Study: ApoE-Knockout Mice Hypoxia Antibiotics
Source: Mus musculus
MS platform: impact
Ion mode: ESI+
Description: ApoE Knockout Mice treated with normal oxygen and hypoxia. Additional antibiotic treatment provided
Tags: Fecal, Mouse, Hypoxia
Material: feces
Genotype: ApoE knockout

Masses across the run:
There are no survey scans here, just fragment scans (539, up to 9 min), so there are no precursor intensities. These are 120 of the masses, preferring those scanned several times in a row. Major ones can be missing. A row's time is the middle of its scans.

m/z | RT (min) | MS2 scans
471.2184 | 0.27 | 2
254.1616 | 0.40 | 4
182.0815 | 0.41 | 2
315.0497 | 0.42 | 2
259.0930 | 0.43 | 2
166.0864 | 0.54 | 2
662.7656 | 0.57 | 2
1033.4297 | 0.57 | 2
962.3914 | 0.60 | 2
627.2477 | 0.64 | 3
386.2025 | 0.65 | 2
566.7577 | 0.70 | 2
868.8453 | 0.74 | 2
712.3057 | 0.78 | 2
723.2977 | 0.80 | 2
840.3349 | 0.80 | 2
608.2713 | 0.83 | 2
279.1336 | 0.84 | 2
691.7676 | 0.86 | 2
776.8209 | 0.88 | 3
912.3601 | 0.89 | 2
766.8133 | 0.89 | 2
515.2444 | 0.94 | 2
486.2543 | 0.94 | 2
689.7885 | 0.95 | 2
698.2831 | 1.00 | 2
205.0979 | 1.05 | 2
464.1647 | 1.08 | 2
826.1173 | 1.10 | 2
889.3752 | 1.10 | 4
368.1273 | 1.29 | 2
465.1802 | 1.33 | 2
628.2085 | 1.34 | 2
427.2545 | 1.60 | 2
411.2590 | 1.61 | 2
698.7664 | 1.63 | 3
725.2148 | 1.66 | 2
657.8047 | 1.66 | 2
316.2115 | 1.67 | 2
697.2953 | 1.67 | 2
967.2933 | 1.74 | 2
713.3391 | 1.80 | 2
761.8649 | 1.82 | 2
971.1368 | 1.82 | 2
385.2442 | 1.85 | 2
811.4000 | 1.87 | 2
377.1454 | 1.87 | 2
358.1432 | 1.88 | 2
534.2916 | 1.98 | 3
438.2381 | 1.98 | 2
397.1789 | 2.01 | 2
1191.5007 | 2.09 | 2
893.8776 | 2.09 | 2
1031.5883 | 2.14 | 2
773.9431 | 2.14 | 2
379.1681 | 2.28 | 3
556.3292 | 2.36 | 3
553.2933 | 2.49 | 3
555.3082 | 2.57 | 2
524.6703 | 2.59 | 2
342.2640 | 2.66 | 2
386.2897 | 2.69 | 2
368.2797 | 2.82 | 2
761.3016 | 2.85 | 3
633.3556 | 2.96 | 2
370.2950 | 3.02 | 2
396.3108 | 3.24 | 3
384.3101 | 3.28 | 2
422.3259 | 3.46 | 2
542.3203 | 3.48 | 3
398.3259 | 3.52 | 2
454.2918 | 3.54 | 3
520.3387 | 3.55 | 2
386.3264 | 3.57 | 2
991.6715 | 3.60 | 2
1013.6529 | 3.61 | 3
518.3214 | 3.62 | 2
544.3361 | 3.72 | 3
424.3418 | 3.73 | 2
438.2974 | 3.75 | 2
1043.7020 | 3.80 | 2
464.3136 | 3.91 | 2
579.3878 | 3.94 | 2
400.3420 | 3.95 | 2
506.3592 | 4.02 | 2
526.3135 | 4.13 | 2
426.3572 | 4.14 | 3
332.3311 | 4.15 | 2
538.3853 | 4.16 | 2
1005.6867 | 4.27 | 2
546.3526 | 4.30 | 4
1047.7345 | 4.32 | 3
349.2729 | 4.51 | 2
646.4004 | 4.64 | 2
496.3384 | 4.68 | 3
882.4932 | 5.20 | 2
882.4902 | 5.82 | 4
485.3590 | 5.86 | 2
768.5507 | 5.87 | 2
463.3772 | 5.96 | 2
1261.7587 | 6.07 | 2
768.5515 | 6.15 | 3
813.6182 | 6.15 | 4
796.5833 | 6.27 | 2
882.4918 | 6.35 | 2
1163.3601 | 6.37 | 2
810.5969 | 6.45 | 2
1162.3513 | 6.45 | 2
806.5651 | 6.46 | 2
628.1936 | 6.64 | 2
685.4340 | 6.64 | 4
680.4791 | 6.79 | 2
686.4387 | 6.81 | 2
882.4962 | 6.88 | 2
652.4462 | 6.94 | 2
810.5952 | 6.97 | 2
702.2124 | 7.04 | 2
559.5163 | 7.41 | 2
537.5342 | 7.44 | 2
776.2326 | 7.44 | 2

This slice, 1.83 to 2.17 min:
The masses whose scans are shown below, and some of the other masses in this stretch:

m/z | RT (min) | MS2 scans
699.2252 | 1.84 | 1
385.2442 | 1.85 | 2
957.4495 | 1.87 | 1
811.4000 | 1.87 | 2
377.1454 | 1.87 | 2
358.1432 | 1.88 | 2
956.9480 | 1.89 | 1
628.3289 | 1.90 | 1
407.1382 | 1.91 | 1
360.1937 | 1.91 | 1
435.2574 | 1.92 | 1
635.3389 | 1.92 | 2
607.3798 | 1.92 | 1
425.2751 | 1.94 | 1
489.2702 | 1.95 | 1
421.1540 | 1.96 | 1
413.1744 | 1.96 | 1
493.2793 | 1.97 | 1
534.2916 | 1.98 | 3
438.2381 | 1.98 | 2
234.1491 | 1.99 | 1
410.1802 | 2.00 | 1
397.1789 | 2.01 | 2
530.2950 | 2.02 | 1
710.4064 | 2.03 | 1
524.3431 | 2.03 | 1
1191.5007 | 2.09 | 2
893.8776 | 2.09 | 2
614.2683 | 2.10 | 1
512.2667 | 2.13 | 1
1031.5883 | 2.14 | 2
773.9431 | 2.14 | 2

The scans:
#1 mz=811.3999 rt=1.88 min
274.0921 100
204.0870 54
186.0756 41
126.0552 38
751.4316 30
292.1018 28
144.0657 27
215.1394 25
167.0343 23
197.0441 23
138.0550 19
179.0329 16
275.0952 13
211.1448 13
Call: Small ions: 144.0657 C6H10NO3+, 138.0550 C7H8NO2+, 126.0552 C6H8NO2+.

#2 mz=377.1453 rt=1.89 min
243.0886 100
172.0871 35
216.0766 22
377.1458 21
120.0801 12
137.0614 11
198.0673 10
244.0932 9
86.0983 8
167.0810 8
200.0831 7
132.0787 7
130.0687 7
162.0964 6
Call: Tentatively Riboflavin, Cc1cc2nc3c(=O)[nH]c(=O)nc-3n(CC(O)C(O)C(O)CO)c2cc1C (C17H20N4O6, [M+H]+). Confidence 0.58. Class: Pteridines and derivatives.
Peak assignments:
  120.0801 C8H10N+
  167.0810 C8H11N2O2+
  172.0871 C10H10N3+
  198.0673 C13H10O2+•
  216.0766 C11H10N3O2+
  243.0886 C14H13NO3+•
  377.1458 C17H21N4O6+ (precursor)
Chance of each structure for C17H20N4O6 [M+H]+:
  Riboflavin, Cc1cc2nc3c(=O)[nH]c(=O)nc-3n(CC(O)C(O)C(O)CO)c2cc1C, p=0.58
  Cc1ccc2c(nc3c(=O)[nH]c(=O)nc-3n2CC(O)C(O)C(O)CO)c1C, p=0.08
  not listed, p=0.34

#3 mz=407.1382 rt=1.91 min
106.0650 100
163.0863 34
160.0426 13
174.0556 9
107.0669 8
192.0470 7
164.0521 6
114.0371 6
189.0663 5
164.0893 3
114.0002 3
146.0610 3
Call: Tentatively CNC(=O)NC(C(=O)NC1C(=O)N2C1SC(C)(C)C2C(=O)O)c1ccccc1 or a related isomer (C18H22N4O5S, [M+H]+). Confidence 0.52. Class: Peptidomimetics.
Peak assignments:
  106.0650 C7H8N+
  114.0371 C5H8NS+
  160.0426 C6H10NO2S+
  163.0863 C9H11N2O+
  164.0521 C9H10NS+
  174.0556 C10H8NO2+
  189.0663 C10H9N2O2+
  192.0470 C10H10NOS+

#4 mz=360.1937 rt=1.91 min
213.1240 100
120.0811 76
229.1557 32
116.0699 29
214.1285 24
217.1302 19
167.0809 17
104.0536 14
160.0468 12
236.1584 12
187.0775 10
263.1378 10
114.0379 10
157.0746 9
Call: Best ion formula, uncertain: C16H30N3O4S+. A better scan would help confirm this. Confidence 0.71.
Peak assignments:
  104.0536 C4H10NS+
  114.0379 C5H8NS+
  116.0699 C5H10NO2+
  120.0811 C8H10N+
  167.0809 C8H11N2O2+
  187.0775 C9H15O2S+
  213.1240 C10H17N2O3+
  229.1557 C14H19N3+•
  236.1584 C15H24S+•
  263.1378 C14H19N2O3+

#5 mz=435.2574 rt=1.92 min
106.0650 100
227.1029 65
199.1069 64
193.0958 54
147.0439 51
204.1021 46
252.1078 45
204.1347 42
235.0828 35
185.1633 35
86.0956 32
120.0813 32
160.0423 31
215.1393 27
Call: Best ion formula, uncertain: C22H35N4O5+. A better scan would help confirm this. Confidence 0.54.
Peak assignments:
  86.0956 C5H12N+
  106.0650 C7H8N+
  120.0813 C8H10N+
  147.0439 C9H7O2+
  193.0958 C10H13N2O2+
  199.1069 C9H15N2O3+
  204.1021 C12H14NO2+
  204.1347 C8H18N3O3+
  215.1393 C10H19N2O3+
  227.1029 C10H15N2O4+
  235.0828 C10H11N4O3+

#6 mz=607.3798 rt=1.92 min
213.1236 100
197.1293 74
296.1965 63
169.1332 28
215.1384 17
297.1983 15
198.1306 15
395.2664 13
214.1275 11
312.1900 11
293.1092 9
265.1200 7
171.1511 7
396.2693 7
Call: Tentatively CC(C)C(NC(=O)C1CCCN1)C(=O)NC(C(=O)NC(C(=O)N1CCCC1C(=O)N1CCCC1C(=O)O)C(C)C)C(C)C or a related isomer (C30H50N6O7, [M+H]+). Confidence 0.61. Class: Polypeptides.
Peak assignments:
  169.1332 C9H17N2O+
  213.1236 C10H17N2O3+
  215.1384 C10H19N2O3+
  265.1200 C14H13N6+
  293.1092 C9H17N4O7+
  296.1965 C15H26N3O3+

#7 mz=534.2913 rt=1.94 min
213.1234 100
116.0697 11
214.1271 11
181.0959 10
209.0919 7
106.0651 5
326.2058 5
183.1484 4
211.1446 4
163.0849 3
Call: Likely formula C26H39N5O7 ([M+H]+, ion C26H40N5O7+). Confidence 0.82. Class: Polypeptides.
Peak assignments:
  106.0651 C7H8N+
  116.0697 C5H10NO2+
  181.0959 C9H13N2O2+
  183.1484 C10H19N2O+
  209.0919 C10H13N2O3+
  213.1234 C10H17N2O3+
  326.2058 C16H28N3O4+
Chance of each structure for C26H39N5O7 [M+H]+:
  CC(C)CC(NC(=O)C1CCCN1C(=O)C1CCC(=O)N1)C(=O)N1CCCC1C(=O)N1CCCC1C(=O)O (in silico), p=0.11
  CCC(C)C(NC(=O)C1CCCN1C(=O)C1CCC(=O)N1)C(=O)N1CCCC1C(=O)N1CCCC1C(=O)O (in silico), p=0.05
  not listed, p=0.84

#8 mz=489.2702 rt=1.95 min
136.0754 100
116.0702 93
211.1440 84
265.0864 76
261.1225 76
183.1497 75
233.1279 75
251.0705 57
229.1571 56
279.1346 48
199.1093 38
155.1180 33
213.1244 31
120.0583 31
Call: Best ion formula, uncertain: C25H37N4O6+. Confidence 0.59.
Peak assignments:
  116.0702 C5H10NO2+
  136.0754 C8H10NO+
  155.1180 C8H15N2O+
  183.1497 C10H19N2O+
  199.1093 C12H13N3+•
  211.1440 C11H19N2O2+
  233.1279 C13H17N2O2+
  251.0705 C16H11O3+
  261.1225 C14H17N2O3+
  265.0864 C17H13O3+
  279.1346 C14H19N2O4+
Chance of each structure for C25H36N4O6 [M+H]+:
  CC(C)CC(N)C(=O)N1CCCC1C(=O)NC(Cc1ccc(O)cc1)C(=O)N1CCCC1C(=O)O, p=0.16
  not listed, p=0.84

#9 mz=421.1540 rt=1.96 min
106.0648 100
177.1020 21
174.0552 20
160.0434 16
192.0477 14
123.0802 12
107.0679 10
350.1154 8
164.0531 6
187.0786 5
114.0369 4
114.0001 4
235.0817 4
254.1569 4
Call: Tentatively CC(N)C(=O)NC(C(=O)NC1C(=O)N2C1SC(C)(C)C2C(=O)O)c1ccccc1 or a related isomer (C19H24N4O5S, [M+H]+). Confidence 0.62. Class: Peptidomimetics.
Peak assignments:
  106.0648 C7H8N+
  114.0001 C4H4NOS+
  114.0369 C5H8NS+
  123.0802 C8H11O+
  164.0531 C9H10NS+
  174.0552 C10H8NO2+
  177.1020 C10H13N2O+
  187.0786 C9H15O2S+
  192.0477 C10H10NOS+
  235.0817 C10H11N4O3+
  350.1154 C16H20N3O4S+

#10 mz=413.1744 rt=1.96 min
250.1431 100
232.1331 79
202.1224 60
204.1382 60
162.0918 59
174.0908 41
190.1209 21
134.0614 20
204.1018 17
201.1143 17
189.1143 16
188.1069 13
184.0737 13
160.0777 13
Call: Best ion formula, uncertain: C19H29N2O6S+. A better scan would help confirm this. Confidence 0.77.
Peak assignments:
  162.0918 C10H12NO+
  174.0908 C11H12NO+
  188.1069 C12H14NO+
  189.1143 C12H15NO+•
  201.1143 C13H15NO+•
  202.1224 C13H16NO+
  204.1018 C12H14NO2+
  204.1382 C13H18NO+
  232.1331 C14H18NO2+
  250.1431 C14H20NO3+

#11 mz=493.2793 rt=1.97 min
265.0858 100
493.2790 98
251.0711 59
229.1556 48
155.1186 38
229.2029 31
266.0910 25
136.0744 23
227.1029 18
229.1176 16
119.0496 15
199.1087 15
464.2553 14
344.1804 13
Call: Likely formula C28H36N4O4 ([M+H]+, ion C28H37N4O4+). Confidence 0.89.
Peak assignments:
  119.0496 C8H7O+
  136.0744 C6H8N4+•
  155.1186 C8H15N2O+
  227.1029 C10H15N2O4+
  229.1176 C10H17N2O4+
  229.2029 C11H25N4O+
  251.0711 C16H11O3+
  265.0858 C17H13O3+
  464.2553 C27H34N3O4+
  493.2790 C28H37N4O4+ (precursor)
Chance of each structure for C28H36N4O4 [M+H]+:
  O=C1C2c3cc(ccc3OC2c2ccc(O)cc2)C2CC(O)=NCCCN1CCCCNCCCN2, p=0.27
  O=C1CC2NCCCNCCCCN(CCCN1)C(=O)C=Cc1ccc(O)c(c1)Oc1ccc2cc1, p=0.15
  O=C1CC2NCCCNCCCCN(CCCN1)C(=O)C1c3c(cccc32)OC1c1ccc(O)cc1, p=0.14
  not listed, p=0.44

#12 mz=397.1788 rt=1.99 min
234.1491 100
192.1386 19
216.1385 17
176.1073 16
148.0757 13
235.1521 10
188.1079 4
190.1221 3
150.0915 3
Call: Best ion formula, uncertain: C19H29N2O5S+. Confidence 0.56.
Peak assignments:
  148.0757 C9H10NO+
  176.1073 C11H14NO+
  192.1386 C12H18NO+
  216.1385 C14H18NO+
  234.1491 C14H20NO2+

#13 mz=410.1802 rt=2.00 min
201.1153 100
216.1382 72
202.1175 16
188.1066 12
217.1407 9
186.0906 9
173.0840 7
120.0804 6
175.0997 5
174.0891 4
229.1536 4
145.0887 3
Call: Best ion formula, uncertain: C20H28NO8+. A better scan would help confirm this. Confidence 0.71.
Peak assignments:
  120.0804 C8H10N+
  186.0906 C12H12NO+
  188.1066 C12H14NO+
  201.1153 C13H15NO+•
  216.1382 C14H18NO+

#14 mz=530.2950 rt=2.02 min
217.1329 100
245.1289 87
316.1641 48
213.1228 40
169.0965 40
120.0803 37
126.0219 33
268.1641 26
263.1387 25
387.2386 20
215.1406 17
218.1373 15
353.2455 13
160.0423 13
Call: Likely formula C27H39N5O6 ([M+H]+, ion C27H40N5O6+). Confidence 0.87. Class: Polypeptides.
Peak assignments:
  120.0803 C8H10N+
  169.0965 C8H13N2O2+
  213.1228 C10H17N2O3+
  215.1406 C13H17N3+•
  217.1329 C13H17N2O+
  245.1289 C14H17N2O2+
  263.1387 C14H19N2O3+
  268.1641 C13H22N3O3+
  316.1641 C17H22N3O3+
  387.2386 C21H31N4O3+
Chance of each structure for C27H39N5O6 [M+H]+:
  CC(NC(=O)C(N)C(C)C)C(=O)N1CCCC1C(=O)NC(Cc1ccccc1)C(=O)N1CCCC1C(=O)O, p=0.44
  CC(NC(=O)C1CCCN1C(=O)C(N)Cc1ccccc1)C(=O)NC(C(=O)N1CCCC1C(=O)O)C(C)C (in silico), p=0.04
  not listed, p=0.52

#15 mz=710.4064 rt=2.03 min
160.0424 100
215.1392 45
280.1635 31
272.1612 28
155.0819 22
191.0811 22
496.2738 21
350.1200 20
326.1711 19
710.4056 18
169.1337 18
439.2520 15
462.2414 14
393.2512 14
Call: Likely formula C33H55N7O10 ([M+H]+, ion C33H56N7O10+). Confidence 0.84.
Peak assignments:
  155.0819 C7H11N2O2+
  169.1337 C9H17N2O+
  191.0811 C10H11N2O2+
  215.1392 C10H19N2O3+
  710.4056 C33H56N7O10+ (precursor)
Chance of each structure for C33H55N7O10 [M+H]+:
  CC(C)CC(NC(=O)C(NC(=O)C1CCCN1C(=O)C(N)CCC(=O)O)C(C)C)C(=O)NCC(=O)N1CCCC1C(=O)NC(C(=O)O)C(C)C, p=0.48
  not listed, p=0.52

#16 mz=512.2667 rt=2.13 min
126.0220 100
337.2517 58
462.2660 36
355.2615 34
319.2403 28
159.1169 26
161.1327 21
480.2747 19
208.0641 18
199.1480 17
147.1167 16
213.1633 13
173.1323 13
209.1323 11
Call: Best ion formula, uncertain: C26H42NO7S+. Confidence 0.59.
Peak assignments:
  126.0220 C2H8NO3S+
  147.1167 C11H15+
  159.1169 C12H15+
  161.1327 C12H17+
  173.1323 C13H17+
  199.1480 C15H19+
  208.0641 C7H14NO4S+
  209.1323 C16H17+
  213.1633 C16H21+
  319.2403 C24H31+
  337.2517 C24H33O+
  355.2615 C24H35O2+

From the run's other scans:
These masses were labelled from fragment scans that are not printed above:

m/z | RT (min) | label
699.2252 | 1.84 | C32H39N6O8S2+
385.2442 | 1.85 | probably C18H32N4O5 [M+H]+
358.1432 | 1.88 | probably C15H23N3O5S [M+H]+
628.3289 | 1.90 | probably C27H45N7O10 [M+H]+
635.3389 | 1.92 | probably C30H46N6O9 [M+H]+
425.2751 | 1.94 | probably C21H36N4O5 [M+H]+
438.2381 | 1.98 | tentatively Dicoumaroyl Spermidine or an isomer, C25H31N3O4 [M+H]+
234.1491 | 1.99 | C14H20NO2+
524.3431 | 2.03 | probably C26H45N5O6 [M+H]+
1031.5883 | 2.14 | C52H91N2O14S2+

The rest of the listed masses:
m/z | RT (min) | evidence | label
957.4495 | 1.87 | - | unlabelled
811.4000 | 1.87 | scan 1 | unlabelled
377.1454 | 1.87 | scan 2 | tentatively Riboflavin, C17H20N4O6 [M+H]+
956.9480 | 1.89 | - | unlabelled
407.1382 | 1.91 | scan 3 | tentatively CNC(=O)NC(C(=O)NC1C(=O)N2C1SC(C)(C)C2C(=O)O)c1ccccc1 or an isomer, C18H22N4O5S [M+H]+
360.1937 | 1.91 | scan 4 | tentatively C16H30N3O4S+
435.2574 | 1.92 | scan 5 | tentatively C22H35N4O5+
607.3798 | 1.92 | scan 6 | tentatively CC(C)C(NC(=O)C1CCCN1)C(=O)NC(C(=O)NC(C(=O)N1CCCC1C(=O)N1CCCC1C(=O)O)C(C)C)C(C)C or an isomer, C30H50N6O7 [M+H]+
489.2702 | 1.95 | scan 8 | tentatively C25H37N4O6+
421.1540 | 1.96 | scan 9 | tentatively CC(N)C(=O)NC(C(=O)NC1C(=O)N2C1SC(C)(C)C2C(=O)O)c1ccccc1 or an isomer, C19H24N4O5S [M+H]+
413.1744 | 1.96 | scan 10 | tentatively C19H29N2O6S+
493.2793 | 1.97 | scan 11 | probably C28H36N4O4 [M+H]+
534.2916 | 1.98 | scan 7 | probably C26H39N5O7 [M+H]+
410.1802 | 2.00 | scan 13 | tentatively C20H28NO8+
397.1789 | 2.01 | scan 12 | tentatively C19H29N2O5S+
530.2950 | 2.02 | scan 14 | probably C27H39N5O6 [M+H]+
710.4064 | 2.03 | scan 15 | probably C33H55N7O10 [M+H]+
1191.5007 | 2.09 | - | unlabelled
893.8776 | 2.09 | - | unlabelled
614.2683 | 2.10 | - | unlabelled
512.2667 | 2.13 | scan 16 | tentatively C26H42NO7S+
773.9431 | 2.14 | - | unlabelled